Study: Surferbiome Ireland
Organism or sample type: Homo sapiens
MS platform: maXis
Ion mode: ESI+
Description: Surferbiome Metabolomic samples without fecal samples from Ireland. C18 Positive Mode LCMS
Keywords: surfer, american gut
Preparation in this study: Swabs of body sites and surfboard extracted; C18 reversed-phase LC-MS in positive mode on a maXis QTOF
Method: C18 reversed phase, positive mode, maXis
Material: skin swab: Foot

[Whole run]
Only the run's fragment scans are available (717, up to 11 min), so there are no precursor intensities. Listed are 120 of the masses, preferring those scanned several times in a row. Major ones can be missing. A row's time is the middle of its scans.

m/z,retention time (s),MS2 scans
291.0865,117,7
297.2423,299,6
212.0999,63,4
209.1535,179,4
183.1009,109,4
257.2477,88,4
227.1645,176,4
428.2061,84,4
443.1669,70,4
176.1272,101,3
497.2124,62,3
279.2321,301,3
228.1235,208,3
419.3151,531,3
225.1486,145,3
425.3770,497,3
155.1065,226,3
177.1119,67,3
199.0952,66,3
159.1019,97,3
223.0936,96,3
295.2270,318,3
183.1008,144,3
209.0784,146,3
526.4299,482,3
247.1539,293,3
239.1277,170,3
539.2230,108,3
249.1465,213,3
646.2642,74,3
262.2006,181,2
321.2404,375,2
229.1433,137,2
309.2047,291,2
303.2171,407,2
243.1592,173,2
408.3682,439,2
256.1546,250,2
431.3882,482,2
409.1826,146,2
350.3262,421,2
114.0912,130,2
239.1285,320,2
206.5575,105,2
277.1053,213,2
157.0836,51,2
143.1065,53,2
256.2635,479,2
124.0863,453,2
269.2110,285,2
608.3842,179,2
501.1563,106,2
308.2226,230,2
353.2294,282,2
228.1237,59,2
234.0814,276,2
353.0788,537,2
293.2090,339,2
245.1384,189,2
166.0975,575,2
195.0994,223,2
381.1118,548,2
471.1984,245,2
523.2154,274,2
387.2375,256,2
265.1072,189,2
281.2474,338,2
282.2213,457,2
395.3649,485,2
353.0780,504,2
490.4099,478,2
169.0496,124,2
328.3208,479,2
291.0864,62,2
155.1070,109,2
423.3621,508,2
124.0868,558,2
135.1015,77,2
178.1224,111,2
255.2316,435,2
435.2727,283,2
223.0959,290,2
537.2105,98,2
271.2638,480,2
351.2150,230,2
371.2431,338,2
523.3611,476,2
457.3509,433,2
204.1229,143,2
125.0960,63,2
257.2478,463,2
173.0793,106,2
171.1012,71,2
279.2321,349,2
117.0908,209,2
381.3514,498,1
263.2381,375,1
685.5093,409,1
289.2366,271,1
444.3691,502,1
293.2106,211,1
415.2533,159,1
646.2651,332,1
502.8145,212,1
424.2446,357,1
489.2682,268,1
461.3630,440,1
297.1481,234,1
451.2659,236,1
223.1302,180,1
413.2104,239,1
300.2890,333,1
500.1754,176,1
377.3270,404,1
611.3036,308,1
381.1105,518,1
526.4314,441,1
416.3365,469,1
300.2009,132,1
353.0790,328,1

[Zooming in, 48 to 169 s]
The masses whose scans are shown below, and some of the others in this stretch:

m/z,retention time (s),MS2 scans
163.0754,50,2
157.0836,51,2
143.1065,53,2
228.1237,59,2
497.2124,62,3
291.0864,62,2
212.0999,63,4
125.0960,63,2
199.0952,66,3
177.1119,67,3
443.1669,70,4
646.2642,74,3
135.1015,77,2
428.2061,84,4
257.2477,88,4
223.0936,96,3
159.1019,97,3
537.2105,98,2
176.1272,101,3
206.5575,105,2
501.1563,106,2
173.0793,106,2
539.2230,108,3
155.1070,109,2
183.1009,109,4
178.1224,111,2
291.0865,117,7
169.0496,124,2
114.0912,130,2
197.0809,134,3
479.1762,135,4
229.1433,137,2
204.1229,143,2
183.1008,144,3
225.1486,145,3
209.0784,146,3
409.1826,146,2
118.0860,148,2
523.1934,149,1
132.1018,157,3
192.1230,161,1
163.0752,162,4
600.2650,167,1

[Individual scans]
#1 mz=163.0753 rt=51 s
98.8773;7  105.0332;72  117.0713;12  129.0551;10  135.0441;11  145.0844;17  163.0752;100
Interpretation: Ion formula C10H11O2+; adduct and structure open. Possibly formed in the source. Confidence 0.96.
Assigned peaks:
- m/z 163.0752 C10H11O2+ (precursor)
- m/z 135.0441 C8H7O2+
- m/z 105.0332 C7H5O+

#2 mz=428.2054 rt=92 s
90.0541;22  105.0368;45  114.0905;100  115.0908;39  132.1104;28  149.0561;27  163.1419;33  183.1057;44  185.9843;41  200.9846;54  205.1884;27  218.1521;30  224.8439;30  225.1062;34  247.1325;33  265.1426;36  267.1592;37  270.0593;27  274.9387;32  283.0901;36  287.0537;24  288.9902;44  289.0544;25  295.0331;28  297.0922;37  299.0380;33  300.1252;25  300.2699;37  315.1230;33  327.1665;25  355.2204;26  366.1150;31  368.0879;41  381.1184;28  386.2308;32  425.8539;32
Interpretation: Low-mass fragments fit 90.0541 C3H8NO2+. No formula scored well. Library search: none.

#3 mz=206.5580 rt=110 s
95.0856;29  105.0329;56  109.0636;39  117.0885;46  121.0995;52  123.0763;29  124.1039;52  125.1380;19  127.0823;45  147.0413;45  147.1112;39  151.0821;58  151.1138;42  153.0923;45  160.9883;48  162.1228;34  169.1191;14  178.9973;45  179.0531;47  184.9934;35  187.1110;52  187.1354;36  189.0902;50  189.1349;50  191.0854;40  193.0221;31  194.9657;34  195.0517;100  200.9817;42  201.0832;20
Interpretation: No formula scored well. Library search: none.

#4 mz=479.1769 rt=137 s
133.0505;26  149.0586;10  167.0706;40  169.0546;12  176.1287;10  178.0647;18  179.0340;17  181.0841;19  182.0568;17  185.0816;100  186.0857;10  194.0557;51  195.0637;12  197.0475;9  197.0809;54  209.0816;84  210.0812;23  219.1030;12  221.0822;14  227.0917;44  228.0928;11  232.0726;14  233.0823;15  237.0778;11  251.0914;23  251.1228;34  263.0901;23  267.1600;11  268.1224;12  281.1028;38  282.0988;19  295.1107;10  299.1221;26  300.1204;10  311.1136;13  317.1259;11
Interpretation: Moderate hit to Kelampayoside A, COc1cc(OC2OC(COC3OCC(O)(CO)C3O)C(O)C(O)C2O)cc(OC)c1OC; C20H30O13 as [M+H]+. The formula is firmer than the structure. Alternative with the same formula: 2-[(3,4,5-trihydroxyoxan-2-yl)oxymethyl]-6-(3,4,5-trimethoxyphenoxy)oxane-3,4,5-triol (COc1cc(OC2OC(COC3OCC(O)C(O)C3O)C(O)C(O)C2O)cc(OC)c1OC). Belongs to Organic oxygen compounds / Organooxygen compounds.
Assigned peaks:
- m/z 311.1136 C15H19O7+
- m/z 281.1028 C14H17O6+
- m/z 263.0901 C14H15O5+
- m/z 251.0914 C13H15O5+
- m/z 232.0726 C13H12O4+•
- m/z 227.0917 C11H15O5+
- m/z 221.0822 C12H13O4+
- m/z 219.1030 C13H15O3+
- m/z 209.0816 C11H13O4+
- m/z 197.0809 C10H13O4+
- m/z 185.0816 C9H13O4+
- m/z 182.0568 C9H10O4+•
- m/z 179.0340 C9H7O4+
- m/z 167.0706 C9H11O3+
- m/z 133.0505 C5H9O4+

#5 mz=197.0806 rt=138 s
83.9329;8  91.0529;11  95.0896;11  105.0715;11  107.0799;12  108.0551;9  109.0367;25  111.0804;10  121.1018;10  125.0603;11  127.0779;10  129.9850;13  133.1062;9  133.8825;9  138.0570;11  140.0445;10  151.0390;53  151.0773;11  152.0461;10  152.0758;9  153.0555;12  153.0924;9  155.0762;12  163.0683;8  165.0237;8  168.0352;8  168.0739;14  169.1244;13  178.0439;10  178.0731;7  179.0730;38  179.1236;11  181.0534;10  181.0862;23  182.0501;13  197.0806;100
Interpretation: Tentative composition C10H13O4+.

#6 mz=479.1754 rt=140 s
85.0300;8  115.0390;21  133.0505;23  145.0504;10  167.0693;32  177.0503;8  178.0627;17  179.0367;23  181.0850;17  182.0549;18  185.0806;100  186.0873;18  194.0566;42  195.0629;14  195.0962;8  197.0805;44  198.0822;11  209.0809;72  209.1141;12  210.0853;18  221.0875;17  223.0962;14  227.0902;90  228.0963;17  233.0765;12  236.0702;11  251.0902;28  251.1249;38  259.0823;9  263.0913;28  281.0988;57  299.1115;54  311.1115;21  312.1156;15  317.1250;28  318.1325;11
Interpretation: Level 3: C20H30O13 | [M+H]+ | Kelampayoside A or isomer | COc1cc(OC2OC(COC3OCC(O)(CO)C3O)C(O)C(O)C2O)cc(OC)c1OC Alternative with the same formula: 2-[(3,4,5-trihydroxyoxan-2-yl)oxymethyl]-6-(3,4,5-trimethoxyphenoxy)oxane-3,4,5-triol (COc1cc(OC2OC(COC3OCC(O)C(O)C3O)C(O)C(O)C2O)cc(OC)c1OC). Belongs to Organic oxygen compounds > Organooxygen compounds.
Assigned peaks:
- m/z 311.1115 C15H19O7+
- m/z 299.1115 C14H19O7+
- m/z 263.0913 C14H15O5+
- m/z 251.0902 C13H15O5+
- m/z 227.0902 C11H15O5+
- m/z 223.0962 C12H15O4+
- m/z 209.0809 C11H13O4+
- m/z 197.0805 C10H13O4+
- m/z 194.0566 C10H10O4+•
- m/z 185.0806 C9H13O4+
- m/z 181.0850 C10H13O3+
- m/z 178.0627 C10H10O3+•
- m/z 167.0693 C9H11O3+
- m/z 133.0505 C5H9O4+
- m/z 115.0390 C5H7O3+

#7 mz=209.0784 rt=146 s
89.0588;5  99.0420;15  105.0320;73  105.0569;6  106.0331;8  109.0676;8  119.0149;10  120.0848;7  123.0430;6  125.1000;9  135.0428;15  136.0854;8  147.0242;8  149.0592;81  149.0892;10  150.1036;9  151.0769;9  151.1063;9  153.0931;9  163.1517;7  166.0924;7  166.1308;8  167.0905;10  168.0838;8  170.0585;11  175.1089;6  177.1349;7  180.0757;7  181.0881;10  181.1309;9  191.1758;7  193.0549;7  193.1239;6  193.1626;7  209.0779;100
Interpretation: Tentative composition C9H14NaO4+. Confidence 0.57.
Assigned peaks:
- m/z 209.0779 C9H14NaO4+ (precursor)
- m/z 149.0592 C9H9O2+
- m/z 105.0320 C5H6NaO+
- m/z 99.0420 C3H8NaO2+
- m/z 89.0588 C4H9O2+

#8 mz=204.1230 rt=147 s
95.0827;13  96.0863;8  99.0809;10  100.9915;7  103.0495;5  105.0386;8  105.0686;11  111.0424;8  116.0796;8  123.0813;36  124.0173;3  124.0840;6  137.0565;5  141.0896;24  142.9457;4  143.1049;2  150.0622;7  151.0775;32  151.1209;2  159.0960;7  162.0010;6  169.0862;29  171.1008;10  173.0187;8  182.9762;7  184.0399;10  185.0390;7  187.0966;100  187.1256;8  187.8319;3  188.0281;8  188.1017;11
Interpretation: Likely formula C9H14O4 ([M+NH4]+, ion C9H18NO4+). This scan alone may not settle the call. Confidence 0.92.
Assigned peaks:
- m/z 187.0966 C9H15O4+
- m/z 169.0862 C9H13O3+
- m/z 123.0813 C8H11O+
- m/z 99.0809 C6H11O+

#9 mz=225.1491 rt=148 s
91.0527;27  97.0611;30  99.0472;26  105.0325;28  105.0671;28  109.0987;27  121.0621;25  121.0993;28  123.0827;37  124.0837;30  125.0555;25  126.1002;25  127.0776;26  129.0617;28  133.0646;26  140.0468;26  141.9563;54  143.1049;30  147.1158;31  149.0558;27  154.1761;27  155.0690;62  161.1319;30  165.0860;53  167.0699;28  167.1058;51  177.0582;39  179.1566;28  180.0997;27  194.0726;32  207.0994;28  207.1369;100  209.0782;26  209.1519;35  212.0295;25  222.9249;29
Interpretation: Ion formula C13H21O3+; adduct and structure open. Some main peaks are unassigned, so the spectrum may be mixed.

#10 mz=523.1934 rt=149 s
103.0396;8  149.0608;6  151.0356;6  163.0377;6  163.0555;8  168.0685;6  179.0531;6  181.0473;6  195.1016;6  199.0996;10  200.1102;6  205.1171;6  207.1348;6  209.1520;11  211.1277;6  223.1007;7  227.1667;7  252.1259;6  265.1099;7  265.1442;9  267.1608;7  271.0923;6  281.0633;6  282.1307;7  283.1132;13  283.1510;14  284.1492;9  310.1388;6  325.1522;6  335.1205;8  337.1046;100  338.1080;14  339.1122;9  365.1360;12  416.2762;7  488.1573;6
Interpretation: Tentatively Ticagrelor, CCCSc1nc(NC2CC2c2ccc(F)c(F)c2)c2nnn(C3CC(OCCO)C(O)C3O)c2n1 (C23H28F2N6O4S, [M+H]+). Confidence 0.57.
Structure candidates for C23H28F2N6O4S [M+H]+, most likely first:
- Ticagrelor, CCCSc1nc(NC2CC2c2ccc(F)c(F)c2)c2nnn(C3CC(OCCO)C(O)C3O)c2n1 0.57
- something else 0.43
Assigned peaks:
- m/z 488.1573 C23H24F2N5O3S+
- m/z 103.0396 C4H7O3+

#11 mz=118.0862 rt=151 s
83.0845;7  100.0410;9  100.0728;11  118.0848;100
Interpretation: Ion formula C5H12NO2+; adduct and structure open.

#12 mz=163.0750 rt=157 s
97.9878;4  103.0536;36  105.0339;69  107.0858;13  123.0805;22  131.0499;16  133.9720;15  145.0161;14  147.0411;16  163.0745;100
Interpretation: Likely formula C10H10O2 ([M+H]+, ion C10H11O2+). Confidence 0.91.
Structure candidates for C10H10O2 [M+H]+, most likely first:
- Benzoylacetone, CC(=O)CC(=O)c1ccccc1 0.25
- 1-methoxy-3-methylidene-1H-2-benzofuran, C=C1OC(OC)c2ccccc21 0.05
- C=CCc1ccc2c(OC)c1O2 0.05
- something else 0.65
Assigned peaks:
- m/z 163.0745 C10H11O2+ (precursor)
- m/z 131.0499 C9H7O+
- m/z 107.0858 C8H11+
- m/z 105.0339 C7H5O+
- m/z 103.0536 C8H7+

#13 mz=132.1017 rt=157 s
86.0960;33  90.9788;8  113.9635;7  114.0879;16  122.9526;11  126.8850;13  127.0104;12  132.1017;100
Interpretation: Likely formula C6H13NO2 ([M+H]+, ion C6H14NO2+).

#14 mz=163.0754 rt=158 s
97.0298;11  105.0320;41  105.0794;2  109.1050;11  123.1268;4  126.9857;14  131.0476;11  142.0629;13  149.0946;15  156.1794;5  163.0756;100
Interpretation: Tentative composition C10H11O2+. This scan alone may not settle the call.

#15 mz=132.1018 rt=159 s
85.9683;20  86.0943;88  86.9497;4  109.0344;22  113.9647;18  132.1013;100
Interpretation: Tentative composition C6H14NO2+.

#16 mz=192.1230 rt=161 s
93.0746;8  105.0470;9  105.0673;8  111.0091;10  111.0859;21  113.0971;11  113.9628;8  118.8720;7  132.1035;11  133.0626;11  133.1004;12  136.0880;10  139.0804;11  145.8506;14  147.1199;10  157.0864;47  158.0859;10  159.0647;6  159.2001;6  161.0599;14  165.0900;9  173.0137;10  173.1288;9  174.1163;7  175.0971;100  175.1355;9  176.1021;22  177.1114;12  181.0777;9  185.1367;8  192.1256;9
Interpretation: Ion formula C8H18NO4+; adduct and structure open. Confidence 0.99.
Assigned peaks:
- m/z 175.0971 C8H15O4+
- m/z 157.0864 C8H13O3+
- m/z 113.0971 C7H13O+

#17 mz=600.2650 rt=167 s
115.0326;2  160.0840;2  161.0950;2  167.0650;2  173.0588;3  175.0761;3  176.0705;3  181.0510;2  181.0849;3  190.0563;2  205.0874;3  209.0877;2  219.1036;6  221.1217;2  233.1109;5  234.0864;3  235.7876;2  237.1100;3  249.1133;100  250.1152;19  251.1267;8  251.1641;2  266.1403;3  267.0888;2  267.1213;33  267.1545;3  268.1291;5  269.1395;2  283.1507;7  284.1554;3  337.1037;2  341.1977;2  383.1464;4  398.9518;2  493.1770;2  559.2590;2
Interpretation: [M+NH4]+ of C28H38O13. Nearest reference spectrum Lyoniresinol 9'-glucoside, COc1cc(C2c3c(cc(OC)c(O)c3OC)CC(CO)C2COC2OC(CO)C(O)C(O)C2O)cc(OC)c1O; the fit is partial, so an isomer is as likely. The isomer COc1cc(C2c3c(cc(OC)c(O)c3OC)CC(COC3OC(CO)C(O)C(O)C3O)C2CO)cc(OC)c1O fits about as well. Class: Lignan glycosides.
Assigned peaks:
- m/z 267.1213 C14H19O5+
- m/z 251.1267 C14H19O4+
- m/z 249.1133 C14H17O4+
- m/z 181.0849 C10H13O3+
- m/z 175.0761 C11H11O2+
- m/z 173.0588 C11H9O2+

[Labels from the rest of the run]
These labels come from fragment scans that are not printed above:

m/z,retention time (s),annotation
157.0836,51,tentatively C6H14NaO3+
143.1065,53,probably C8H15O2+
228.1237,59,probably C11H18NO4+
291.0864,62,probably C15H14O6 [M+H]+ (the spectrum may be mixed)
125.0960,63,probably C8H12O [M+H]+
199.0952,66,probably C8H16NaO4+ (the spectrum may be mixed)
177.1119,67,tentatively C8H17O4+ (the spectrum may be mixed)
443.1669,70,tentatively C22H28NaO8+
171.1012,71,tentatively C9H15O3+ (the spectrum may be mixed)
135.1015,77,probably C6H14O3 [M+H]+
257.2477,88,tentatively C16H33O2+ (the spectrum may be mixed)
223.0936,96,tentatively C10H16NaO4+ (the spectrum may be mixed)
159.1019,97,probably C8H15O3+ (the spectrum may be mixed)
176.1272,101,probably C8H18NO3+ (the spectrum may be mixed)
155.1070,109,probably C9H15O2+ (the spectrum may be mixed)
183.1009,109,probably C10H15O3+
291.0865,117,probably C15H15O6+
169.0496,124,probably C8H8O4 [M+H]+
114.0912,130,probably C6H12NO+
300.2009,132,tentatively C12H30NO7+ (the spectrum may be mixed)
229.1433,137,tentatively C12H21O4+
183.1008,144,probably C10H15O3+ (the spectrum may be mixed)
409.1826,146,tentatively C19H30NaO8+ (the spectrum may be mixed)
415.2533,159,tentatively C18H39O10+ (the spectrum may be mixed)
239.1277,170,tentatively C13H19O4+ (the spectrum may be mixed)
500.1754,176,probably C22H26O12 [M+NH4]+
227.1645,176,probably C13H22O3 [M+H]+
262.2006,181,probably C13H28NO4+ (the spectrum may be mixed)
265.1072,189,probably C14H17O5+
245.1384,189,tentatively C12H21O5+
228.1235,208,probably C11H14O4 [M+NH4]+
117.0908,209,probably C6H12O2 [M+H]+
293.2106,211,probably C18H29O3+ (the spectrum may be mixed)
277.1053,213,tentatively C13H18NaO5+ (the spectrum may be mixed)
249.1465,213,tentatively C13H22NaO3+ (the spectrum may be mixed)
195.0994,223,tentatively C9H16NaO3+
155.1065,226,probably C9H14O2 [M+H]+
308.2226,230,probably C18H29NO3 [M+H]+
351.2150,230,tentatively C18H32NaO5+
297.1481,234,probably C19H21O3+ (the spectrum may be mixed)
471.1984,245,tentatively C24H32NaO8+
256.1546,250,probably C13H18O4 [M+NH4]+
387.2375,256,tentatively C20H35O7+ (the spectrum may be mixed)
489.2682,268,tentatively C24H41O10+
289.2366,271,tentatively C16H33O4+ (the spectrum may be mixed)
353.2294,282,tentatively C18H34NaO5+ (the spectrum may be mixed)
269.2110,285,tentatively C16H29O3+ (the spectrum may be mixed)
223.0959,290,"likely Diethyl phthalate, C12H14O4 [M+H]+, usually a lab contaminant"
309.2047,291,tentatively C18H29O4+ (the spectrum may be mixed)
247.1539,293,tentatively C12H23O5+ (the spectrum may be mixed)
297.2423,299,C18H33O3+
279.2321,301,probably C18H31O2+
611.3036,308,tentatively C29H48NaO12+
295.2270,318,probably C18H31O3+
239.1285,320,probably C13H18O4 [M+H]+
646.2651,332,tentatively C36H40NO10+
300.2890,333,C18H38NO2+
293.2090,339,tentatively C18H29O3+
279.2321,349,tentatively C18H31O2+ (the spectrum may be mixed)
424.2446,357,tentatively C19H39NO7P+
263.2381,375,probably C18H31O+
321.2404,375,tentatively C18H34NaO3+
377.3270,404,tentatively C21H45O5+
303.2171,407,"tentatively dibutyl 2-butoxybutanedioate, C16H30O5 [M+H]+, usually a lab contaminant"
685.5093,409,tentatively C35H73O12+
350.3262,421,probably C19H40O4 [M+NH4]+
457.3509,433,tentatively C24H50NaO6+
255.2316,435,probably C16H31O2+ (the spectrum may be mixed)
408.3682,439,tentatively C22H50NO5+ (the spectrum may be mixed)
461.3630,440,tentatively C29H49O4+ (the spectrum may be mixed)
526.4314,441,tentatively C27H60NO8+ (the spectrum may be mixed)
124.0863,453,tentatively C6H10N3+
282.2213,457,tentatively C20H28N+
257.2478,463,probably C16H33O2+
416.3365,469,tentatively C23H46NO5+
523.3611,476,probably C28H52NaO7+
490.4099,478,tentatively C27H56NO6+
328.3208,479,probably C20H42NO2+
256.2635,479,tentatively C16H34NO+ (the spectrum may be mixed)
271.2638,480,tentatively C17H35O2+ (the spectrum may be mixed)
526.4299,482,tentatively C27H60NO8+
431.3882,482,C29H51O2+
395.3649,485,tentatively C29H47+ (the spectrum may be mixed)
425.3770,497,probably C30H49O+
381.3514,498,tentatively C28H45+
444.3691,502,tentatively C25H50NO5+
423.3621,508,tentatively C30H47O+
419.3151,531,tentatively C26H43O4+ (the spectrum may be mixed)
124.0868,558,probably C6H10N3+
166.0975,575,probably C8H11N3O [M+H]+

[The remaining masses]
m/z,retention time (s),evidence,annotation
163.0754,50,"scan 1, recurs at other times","C10H11O2+ (perhaps background, or a peak's tail)"
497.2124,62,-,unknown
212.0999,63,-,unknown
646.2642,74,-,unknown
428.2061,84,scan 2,unknown
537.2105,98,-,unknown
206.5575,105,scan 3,unknown
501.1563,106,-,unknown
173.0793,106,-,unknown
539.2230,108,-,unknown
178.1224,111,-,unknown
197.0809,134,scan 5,tentatively C10H13O4+
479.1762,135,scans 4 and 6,"tentatively Kelampayoside A or an isomer, C20H30O13 [M+H]+"
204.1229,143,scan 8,probably C9H14O4 [M+NH4]+
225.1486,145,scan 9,probably C13H21O3+ (the spectrum may be mixed)
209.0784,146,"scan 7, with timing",probably [M+Na]+ of the molecule that gives 204.1229 (C9H14O4)
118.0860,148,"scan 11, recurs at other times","probably C5H12NO2+ (perhaps background, or a peak's tail)"
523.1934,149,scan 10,"tentatively Ticagrelor, C23H28F2N6O4S [M+H]+"
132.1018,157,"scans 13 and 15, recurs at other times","probably C6H13NO2 [M+H]+ (perhaps background, or a peak's tail)"
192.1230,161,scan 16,C8H18NO4+
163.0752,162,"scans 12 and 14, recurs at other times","probably C10H10O2 [M+H]+ (perhaps background, or a peak's tail)"
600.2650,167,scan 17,"tentatively Lyoniresinol 9'-glucoside or an isomer, C28H38O13 [M+NH4]+"
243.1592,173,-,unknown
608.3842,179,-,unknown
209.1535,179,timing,probably [M+H-H2O]+ of the molecule that gives 227.1645 (C13H22O3)
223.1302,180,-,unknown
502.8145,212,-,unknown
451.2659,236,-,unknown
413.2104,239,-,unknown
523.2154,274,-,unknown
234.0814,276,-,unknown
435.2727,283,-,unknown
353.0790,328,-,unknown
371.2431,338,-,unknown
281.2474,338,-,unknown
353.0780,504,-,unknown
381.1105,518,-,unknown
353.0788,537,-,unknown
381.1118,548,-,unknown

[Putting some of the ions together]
- At 143 s, 2 masses probably come from one molecule, C9H14O4: 204.1229 [M+NH4]+ and 209.0784 [M+Na]+.
- At 176 s, 2 masses probably come from one molecule, C13H22O3: 227.1645 [M+H]+ and 209.1535 [M+H-H2O]+.